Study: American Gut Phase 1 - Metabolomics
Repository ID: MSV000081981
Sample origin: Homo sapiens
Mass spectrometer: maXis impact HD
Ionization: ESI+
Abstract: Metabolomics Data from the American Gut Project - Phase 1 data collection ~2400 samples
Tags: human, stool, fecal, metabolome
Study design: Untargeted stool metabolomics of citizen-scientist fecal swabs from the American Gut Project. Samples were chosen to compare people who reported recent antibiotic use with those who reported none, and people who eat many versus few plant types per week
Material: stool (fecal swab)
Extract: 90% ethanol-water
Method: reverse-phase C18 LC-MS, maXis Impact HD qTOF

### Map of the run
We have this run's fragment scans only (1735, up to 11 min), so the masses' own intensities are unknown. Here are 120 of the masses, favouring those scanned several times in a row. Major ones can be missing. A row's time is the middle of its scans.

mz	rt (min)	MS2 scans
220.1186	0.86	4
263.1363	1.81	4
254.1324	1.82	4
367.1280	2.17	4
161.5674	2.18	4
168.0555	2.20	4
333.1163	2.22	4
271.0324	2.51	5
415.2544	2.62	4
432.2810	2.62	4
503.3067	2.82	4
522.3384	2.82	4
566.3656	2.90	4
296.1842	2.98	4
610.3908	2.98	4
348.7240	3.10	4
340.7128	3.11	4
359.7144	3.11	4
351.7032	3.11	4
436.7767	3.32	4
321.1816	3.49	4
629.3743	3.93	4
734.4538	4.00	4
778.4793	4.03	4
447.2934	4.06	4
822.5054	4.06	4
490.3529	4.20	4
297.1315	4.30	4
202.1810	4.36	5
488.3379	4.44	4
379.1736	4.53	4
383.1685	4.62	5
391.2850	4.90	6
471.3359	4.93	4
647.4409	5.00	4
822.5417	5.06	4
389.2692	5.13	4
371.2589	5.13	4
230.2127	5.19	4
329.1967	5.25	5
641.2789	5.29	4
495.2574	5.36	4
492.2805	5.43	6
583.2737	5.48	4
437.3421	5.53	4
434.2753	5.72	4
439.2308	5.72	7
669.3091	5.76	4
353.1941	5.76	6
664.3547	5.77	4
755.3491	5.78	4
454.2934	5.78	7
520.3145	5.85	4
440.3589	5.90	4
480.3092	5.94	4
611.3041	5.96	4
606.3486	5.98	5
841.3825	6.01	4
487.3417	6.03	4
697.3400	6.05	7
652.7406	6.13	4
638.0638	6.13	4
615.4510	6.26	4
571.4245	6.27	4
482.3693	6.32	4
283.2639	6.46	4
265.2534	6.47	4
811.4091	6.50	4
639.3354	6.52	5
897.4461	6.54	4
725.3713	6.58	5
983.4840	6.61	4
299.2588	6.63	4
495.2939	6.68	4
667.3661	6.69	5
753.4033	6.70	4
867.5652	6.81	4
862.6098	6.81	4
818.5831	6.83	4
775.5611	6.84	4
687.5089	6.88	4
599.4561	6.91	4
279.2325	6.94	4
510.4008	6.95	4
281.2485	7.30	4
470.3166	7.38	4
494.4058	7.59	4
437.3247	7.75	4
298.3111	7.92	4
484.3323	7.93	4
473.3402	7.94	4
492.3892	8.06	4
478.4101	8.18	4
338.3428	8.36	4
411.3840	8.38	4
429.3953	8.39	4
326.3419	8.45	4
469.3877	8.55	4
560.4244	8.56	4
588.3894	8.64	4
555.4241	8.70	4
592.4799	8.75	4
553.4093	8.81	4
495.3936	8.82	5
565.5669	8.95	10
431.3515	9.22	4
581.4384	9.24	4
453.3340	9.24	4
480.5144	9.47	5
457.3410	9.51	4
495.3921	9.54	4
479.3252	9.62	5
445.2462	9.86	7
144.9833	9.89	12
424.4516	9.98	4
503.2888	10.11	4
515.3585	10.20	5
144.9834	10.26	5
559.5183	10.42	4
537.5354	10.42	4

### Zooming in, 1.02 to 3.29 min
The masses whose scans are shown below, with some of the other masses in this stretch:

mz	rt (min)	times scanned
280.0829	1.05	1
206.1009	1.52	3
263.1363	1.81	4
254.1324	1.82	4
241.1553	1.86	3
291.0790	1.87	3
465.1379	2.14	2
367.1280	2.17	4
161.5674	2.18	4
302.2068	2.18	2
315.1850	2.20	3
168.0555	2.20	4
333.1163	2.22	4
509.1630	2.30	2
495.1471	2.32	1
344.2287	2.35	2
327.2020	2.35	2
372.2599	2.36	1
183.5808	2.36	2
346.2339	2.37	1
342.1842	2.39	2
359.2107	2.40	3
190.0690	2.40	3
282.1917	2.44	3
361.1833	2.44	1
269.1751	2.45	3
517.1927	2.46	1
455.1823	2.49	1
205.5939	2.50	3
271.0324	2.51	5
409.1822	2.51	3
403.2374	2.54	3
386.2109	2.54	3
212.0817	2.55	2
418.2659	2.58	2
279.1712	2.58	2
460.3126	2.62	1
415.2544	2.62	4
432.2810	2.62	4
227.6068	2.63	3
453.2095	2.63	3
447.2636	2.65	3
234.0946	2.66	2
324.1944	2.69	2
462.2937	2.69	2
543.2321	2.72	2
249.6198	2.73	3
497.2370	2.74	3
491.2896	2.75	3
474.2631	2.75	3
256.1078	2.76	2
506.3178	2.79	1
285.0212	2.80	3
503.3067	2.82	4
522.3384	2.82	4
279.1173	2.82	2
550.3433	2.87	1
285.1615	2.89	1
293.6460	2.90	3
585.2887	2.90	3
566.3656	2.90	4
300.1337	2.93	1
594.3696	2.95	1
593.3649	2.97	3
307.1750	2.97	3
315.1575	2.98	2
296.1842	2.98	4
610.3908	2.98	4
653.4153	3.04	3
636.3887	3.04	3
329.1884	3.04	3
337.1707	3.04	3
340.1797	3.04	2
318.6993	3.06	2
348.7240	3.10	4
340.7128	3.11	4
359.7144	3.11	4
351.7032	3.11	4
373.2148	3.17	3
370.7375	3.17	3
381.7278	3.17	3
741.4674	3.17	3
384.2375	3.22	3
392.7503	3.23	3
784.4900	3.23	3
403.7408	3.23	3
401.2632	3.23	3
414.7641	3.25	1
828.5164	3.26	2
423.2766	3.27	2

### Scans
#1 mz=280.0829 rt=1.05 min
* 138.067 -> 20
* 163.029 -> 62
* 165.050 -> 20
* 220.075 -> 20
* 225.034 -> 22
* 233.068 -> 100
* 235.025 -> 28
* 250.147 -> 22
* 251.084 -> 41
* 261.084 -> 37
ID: Losses from the precursor: C2H7N to 235.025.

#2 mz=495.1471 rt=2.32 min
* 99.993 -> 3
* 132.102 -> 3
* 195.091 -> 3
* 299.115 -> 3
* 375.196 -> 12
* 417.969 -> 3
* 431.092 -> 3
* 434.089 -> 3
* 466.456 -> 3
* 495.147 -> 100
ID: Unknown.

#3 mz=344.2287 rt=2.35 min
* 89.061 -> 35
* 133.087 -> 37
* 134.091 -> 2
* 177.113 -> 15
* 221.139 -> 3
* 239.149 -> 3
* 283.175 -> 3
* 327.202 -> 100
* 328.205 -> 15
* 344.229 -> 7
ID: [M+NH4]+ of C14H30O8, probably heptaethylene glycol, OCCOCCOCCOCCOCCOCCOCCO. Likely class: Organooxygen compounds. A better scan would help confirm this.
Annotated peaks: 177.113 C8H17O4+; 327.202 C14H31O8+; 344.229 precursor
Ranked candidates for C14H30O8 [M+NH4]+: heptaethylene glycol, OCCOCCOCCOCCOCCOCCOCCO: 0.89; other: 0.11

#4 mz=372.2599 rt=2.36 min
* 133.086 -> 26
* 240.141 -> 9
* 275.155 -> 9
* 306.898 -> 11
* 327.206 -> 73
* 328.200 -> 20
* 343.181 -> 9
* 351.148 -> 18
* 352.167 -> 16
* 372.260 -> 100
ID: Unknown.

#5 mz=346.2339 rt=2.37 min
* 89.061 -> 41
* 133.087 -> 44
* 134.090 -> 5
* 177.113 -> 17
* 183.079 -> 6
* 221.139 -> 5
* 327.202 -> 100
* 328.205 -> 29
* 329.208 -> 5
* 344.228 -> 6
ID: Ion formula probably C14H34NO8+. The selected precursor is its M+2 isotope peak.

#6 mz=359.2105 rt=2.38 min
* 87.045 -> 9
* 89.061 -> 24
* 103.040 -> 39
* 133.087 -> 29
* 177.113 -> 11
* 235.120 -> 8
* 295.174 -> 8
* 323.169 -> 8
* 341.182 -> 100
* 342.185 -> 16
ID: Reads as magnesium adduct ion (MgC17H35O4S+).

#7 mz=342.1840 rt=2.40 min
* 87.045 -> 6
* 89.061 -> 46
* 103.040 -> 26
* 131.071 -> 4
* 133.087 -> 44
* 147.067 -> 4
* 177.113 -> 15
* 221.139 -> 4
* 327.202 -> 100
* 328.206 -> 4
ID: Reads as magnesium adduct ion (MgC18H28N3S+).

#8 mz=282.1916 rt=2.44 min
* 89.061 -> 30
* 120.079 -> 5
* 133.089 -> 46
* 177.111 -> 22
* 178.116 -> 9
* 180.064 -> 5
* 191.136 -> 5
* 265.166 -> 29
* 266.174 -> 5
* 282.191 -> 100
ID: The ion is C12H28NO6+. A better scan would help confirm this.

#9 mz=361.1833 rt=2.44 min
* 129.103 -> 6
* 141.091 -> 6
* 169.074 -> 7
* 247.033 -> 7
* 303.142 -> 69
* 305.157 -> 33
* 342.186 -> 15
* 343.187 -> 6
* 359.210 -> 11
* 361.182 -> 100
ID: Tentatively Torbafylline, CCOCn1cnc2c1c(=O)n(CCCCC(C)(C)O)c(=O)n2C (C16H26N4O4, [M+Na]+).
Annotated peaks: 129.103 C6H13N2O+; 141.091 C8H13O2+; 169.074 C9H10N2Na+; 303.142 C13H20N4NaO3+; 305.157 C13H22N4NaO3+; 361.182 precursor

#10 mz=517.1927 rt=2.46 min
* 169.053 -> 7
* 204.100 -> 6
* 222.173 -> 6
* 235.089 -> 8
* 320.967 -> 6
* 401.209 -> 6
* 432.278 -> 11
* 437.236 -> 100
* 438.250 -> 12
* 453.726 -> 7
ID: Ion formula probably C18H38NaO13S+. This ion alone may not settle the call.
Annotated peaks: 169.053 C5H13O4S+; 437.236 C18H38NaO10+

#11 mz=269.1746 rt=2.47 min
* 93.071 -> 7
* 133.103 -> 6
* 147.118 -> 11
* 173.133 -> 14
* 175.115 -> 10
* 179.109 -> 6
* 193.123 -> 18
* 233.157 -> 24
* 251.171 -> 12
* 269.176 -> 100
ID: The ion is C15H25O4+.

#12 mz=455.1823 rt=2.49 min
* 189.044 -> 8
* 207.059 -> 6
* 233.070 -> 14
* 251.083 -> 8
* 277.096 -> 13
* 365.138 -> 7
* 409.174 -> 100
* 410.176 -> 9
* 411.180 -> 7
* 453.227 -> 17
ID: Reads as metal adduct ion.

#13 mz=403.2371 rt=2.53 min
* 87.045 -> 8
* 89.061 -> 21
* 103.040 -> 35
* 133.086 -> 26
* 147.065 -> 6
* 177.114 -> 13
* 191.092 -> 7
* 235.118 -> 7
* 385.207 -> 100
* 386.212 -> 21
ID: Reads as magnesium adduct ion (MgC14H36N4O6Na+).

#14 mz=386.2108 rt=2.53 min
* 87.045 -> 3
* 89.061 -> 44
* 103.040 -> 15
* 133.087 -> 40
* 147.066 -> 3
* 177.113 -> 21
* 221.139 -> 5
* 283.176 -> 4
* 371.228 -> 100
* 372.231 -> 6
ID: Reads as magnesium adduct ion (MgC13H34N2O9+). A better scan would help confirm this.

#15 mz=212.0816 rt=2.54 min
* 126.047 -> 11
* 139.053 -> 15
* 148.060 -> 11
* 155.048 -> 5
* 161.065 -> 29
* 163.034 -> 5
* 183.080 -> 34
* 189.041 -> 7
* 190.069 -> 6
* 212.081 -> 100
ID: Ion formula probably C12H10N3O+. A better scan would help confirm this.

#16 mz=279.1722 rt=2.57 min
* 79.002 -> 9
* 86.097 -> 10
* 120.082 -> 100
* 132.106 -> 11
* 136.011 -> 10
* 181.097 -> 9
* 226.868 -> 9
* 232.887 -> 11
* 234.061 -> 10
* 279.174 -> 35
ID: The ion is C15H23N2O3+. A better scan would help confirm this.

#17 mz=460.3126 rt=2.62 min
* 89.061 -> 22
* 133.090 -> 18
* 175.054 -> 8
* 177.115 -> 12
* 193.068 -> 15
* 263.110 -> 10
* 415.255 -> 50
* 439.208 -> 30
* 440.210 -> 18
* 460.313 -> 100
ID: Losses from the precursor: C2H7N to 415.255.

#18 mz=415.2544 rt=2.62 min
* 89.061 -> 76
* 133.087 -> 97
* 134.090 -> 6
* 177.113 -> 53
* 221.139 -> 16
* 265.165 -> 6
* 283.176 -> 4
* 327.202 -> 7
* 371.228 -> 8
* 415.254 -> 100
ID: The ion is C18H39O10+. A better scan would help confirm this.

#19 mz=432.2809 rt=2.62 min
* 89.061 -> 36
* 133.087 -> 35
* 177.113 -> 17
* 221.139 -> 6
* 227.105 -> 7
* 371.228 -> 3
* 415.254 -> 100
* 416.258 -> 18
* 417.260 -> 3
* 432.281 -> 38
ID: The ion is C18H42NO10+. This ion alone may not settle the call.

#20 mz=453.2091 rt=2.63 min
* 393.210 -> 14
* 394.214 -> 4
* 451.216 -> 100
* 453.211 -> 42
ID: Ion formula probably C18H38KO10+. This ion alone may not settle the call. Much of the strong signal is not assigned to this ion.

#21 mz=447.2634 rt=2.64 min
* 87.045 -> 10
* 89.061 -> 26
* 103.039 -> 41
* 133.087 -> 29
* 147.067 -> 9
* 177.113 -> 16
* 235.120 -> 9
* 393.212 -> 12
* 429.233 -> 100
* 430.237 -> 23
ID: By mass alone: 103.039 C4H7O3+, 87.045 C4H7O2+.

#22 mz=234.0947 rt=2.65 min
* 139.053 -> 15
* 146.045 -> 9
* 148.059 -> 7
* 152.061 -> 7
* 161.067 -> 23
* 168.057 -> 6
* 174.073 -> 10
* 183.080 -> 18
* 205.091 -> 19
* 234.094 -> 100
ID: Losses from the precursor: C2H4O2 to 174.073.

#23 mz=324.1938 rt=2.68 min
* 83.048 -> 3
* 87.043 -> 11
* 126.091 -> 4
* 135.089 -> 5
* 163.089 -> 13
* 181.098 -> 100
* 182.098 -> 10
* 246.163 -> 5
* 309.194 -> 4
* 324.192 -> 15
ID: Ion formula probably C16H26N3O4+. A better scan would help confirm this.
Annotated peaks: 87.043 C4H7O2+; 181.098 C9H13N2O2+; 324.192 precursor

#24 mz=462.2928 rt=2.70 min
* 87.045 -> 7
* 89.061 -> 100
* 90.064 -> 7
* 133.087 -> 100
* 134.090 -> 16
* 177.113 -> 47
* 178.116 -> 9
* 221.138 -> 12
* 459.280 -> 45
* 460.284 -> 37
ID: Ion formula probably C19H44NO11+. A better scan would help confirm this.

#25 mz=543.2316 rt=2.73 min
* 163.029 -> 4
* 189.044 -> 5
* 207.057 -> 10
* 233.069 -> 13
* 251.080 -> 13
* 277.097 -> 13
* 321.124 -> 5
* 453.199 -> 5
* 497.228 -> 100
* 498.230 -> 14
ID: Tentative formulas, best first: C32H35N2O4S+ 0.33. Losses from the precursor: CH2O2 to 497.228.

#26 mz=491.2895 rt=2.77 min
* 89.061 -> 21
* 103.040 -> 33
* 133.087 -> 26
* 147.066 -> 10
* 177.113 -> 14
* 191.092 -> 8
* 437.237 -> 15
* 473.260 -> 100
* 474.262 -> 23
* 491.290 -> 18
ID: Ion formula probably C28H44O5P+. The call may need more than this one scan.

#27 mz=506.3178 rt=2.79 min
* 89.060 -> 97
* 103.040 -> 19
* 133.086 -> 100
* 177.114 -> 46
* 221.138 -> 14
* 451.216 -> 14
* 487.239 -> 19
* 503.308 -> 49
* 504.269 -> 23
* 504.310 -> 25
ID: Ion formula probably C21H48NO12+. A better scan would help confirm this.
Annotated peaks: 89.060 C4H9O2+; 177.114 C11H15NO+•; 221.138 C10H21O5+

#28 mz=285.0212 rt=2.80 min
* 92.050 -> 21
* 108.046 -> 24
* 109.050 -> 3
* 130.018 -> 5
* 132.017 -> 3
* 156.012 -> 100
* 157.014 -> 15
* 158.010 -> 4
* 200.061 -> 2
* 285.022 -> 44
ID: [M+H]+ of C10H9ClN4O2S, probably Sulfachloropyridazine, Nc1ccc(S(=O)(=O)Nc2ccc(Cl)nn2)cc1.

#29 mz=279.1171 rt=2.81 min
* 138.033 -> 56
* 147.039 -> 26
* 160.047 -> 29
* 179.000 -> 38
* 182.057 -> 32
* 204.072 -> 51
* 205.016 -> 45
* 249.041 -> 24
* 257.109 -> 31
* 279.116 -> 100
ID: No confident match or formula.

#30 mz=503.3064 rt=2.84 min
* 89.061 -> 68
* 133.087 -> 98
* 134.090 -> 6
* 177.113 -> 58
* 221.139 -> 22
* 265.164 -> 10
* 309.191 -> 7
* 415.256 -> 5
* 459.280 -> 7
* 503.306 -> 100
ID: The ion is C22H47O12+. A better scan would help confirm this.

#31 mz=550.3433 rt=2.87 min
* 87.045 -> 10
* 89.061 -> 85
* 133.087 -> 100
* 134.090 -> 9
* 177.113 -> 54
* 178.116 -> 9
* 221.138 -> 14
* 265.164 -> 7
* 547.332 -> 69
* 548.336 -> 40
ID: The ion is C23H52NO13+. A better scan would help confirm this.

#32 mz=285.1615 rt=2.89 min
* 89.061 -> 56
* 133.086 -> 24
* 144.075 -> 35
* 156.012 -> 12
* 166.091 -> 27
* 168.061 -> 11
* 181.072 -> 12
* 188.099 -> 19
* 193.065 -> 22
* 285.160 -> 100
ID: Ion formula probably C17H21N2O2+. A better scan would help confirm this.

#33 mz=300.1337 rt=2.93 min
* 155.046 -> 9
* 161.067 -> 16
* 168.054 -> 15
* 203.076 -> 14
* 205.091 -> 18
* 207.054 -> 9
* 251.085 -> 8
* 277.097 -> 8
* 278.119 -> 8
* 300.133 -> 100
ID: Ion formula probably C11H19ClN7O+. A better scan would help confirm this.

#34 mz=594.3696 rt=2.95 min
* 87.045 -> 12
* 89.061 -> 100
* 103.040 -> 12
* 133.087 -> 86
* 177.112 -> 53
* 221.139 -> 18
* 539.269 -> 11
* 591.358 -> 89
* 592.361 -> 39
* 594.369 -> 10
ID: Ion formula probably C25H56NO14+. A better scan would help confirm this.

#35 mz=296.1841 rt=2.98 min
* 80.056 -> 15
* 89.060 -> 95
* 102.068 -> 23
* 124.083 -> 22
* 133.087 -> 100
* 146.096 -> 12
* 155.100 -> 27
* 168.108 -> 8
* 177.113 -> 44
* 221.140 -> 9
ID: By mass alone: 146.096 C10H12N+, 89.060 C4H9O2+. Often a marker: 89.060 (polyethylene glycol unit); isomers are possible.

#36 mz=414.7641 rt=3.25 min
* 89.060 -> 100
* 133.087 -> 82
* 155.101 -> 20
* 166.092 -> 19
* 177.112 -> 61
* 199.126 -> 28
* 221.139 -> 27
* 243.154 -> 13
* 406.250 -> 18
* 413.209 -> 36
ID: By mass alone: 89.060 C4H9O2+. Often a marker: 89.060 (polyethylene glycol unit); isomers are possible.

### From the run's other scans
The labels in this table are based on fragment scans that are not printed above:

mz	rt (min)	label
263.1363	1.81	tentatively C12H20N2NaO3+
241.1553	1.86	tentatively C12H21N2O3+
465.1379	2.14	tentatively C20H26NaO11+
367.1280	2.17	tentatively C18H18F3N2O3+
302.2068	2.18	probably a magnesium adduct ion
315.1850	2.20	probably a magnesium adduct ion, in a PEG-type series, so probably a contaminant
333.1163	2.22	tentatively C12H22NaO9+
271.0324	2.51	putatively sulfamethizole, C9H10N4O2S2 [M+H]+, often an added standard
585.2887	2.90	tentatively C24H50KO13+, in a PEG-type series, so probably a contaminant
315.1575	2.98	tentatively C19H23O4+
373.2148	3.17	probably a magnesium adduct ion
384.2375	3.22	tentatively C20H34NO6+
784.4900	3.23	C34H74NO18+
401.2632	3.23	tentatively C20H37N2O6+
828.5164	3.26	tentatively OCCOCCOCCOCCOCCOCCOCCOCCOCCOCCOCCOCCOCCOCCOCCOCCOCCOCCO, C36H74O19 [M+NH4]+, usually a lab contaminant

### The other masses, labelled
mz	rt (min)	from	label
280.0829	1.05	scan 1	unknown
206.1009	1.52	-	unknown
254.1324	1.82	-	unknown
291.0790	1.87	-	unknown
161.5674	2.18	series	likely a PEG-type polymer or detergent, one of a series with steps of C2H4O
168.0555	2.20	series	likely a PEG-type polymer or detergent, one of a series with steps of C2H4O
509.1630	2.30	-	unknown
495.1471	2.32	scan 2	unknown
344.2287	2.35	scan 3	likely heptaethylene glycol, C14H30O8 [M+NH4]+, usually a lab contaminant
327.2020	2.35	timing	probably [M+H]+ of the molecule that gives 344.2287 (likely heptaethylene glycol), usually a lab contaminant
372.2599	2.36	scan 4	unknown
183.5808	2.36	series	likely a PEG-type polymer or detergent, one of a series with steps of C2H4O
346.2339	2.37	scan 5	perhaps an isotope peak of C14H34NO8+
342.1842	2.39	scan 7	probably a magnesium adduct ion, in a PEG-type series, so probably a contaminant
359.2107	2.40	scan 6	probably a magnesium adduct ion, in a PEG-type series, so probably a contaminant
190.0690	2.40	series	likely a PEG-type polymer or detergent, one of a series with steps of C2H4O
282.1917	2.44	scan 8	probably C12H28NO6+
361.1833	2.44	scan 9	tentatively Torbafylline, C16H26N4O4 [M+Na]+
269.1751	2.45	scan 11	probably C15H25O4+
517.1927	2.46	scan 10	tentatively C18H38NaO13S+
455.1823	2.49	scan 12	probably a metal adduct ion
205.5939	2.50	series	likely a PEG-type polymer or detergent, one of a series with steps of C2H4O
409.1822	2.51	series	likely a PEG-type polymer or detergent, one of a series with steps of C2H4O
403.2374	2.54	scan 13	probably a magnesium adduct ion, in a PEG-type series, so probably a contaminant
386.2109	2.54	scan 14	probably a magnesium adduct ion, in a PEG-type series, so probably a contaminant
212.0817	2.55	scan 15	tentatively C12H10N3O+
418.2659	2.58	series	likely a PEG-type polymer or detergent, one of a series with steps of C2H4O
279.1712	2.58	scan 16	probably C15H23N2O3+
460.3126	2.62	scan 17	unknown
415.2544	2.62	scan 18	probably C18H39O10+
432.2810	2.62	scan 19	probably C18H42NO10+
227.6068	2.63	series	likely a PEG-type polymer or detergent, one of a series with steps of C2H4O
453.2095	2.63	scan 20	tentatively C18H38KO10+ (the spectrum may be mixed), in a PEG-type series, so probably a contaminant
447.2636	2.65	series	likely a PEG-type polymer or detergent, one of a series with steps of C2H4O
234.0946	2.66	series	likely a PEG-type polymer or detergent, one of a series with steps of C2H4O
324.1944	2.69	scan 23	tentatively C16H26N3O4+
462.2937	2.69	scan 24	tentatively C19H44NO11+, in a PEG-type series, so probably a contaminant
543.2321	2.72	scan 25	unknown
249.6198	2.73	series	likely a PEG-type polymer or detergent, one of a series with steps of C2H4O
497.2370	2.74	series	likely a PEG-type polymer or detergent, one of a series with steps of C2H4O
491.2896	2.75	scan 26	tentatively C28H44O5P+, in a PEG-type series, so probably a contaminant
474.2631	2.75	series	likely a PEG-type polymer or detergent, one of a series with steps of C2H4O
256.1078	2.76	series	likely a PEG-type polymer or detergent, one of a series with steps of C2H4O
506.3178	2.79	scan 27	tentatively C21H48NO12+, in a PEG-type series, so probably a contaminant
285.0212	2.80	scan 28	likely Sulfachloropyridazine, C10H9ClN4O2S [M+H]+, often an added standard
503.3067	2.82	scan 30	probably C22H47O12+
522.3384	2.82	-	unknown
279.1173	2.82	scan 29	unknown
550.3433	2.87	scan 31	probably C23H52NO13+, in a PEG-type series, so probably a contaminant
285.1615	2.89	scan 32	tentatively C17H21N2O2+
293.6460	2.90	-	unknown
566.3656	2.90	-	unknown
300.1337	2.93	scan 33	tentatively C11H19ClN7O+
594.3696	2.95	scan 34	tentatively C25H56NO14+, in a PEG-type series, so probably a contaminant
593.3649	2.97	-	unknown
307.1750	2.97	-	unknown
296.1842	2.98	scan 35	unknown
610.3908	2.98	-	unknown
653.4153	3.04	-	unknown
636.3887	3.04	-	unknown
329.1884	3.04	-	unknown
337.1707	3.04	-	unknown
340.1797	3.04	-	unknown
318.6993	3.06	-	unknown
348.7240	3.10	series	likely a PEG-type polymer or detergent, one of a series with steps of C2H4O
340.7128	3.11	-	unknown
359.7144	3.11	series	likely a PEG-type polymer or detergent, one of a series with steps of C2H4O
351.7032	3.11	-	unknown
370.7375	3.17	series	likely a PEG-type polymer or detergent, one of a series with steps of C2H4O
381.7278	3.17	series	likely a PEG-type polymer or detergent, one of a series with steps of C2H4O
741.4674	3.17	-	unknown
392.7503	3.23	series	likely a PEG-type polymer or detergent, one of a series with steps of C2H4O
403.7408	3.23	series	likely a PEG-type polymer or detergent, one of a series with steps of C2H4O
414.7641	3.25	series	likely a PEG-type polymer or detergent, one of a series with steps of C2H4O
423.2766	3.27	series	likely a PEG-type polymer or detergent, one of a series with steps of C2H4O

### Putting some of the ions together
- At 2.35 min, 2 masses probably come from one molecule, likely heptaethylene glycol (C14H30O8), usually a lab contaminant: 344.2287 [M+NH4]+ and 327.2020 [M+H]+.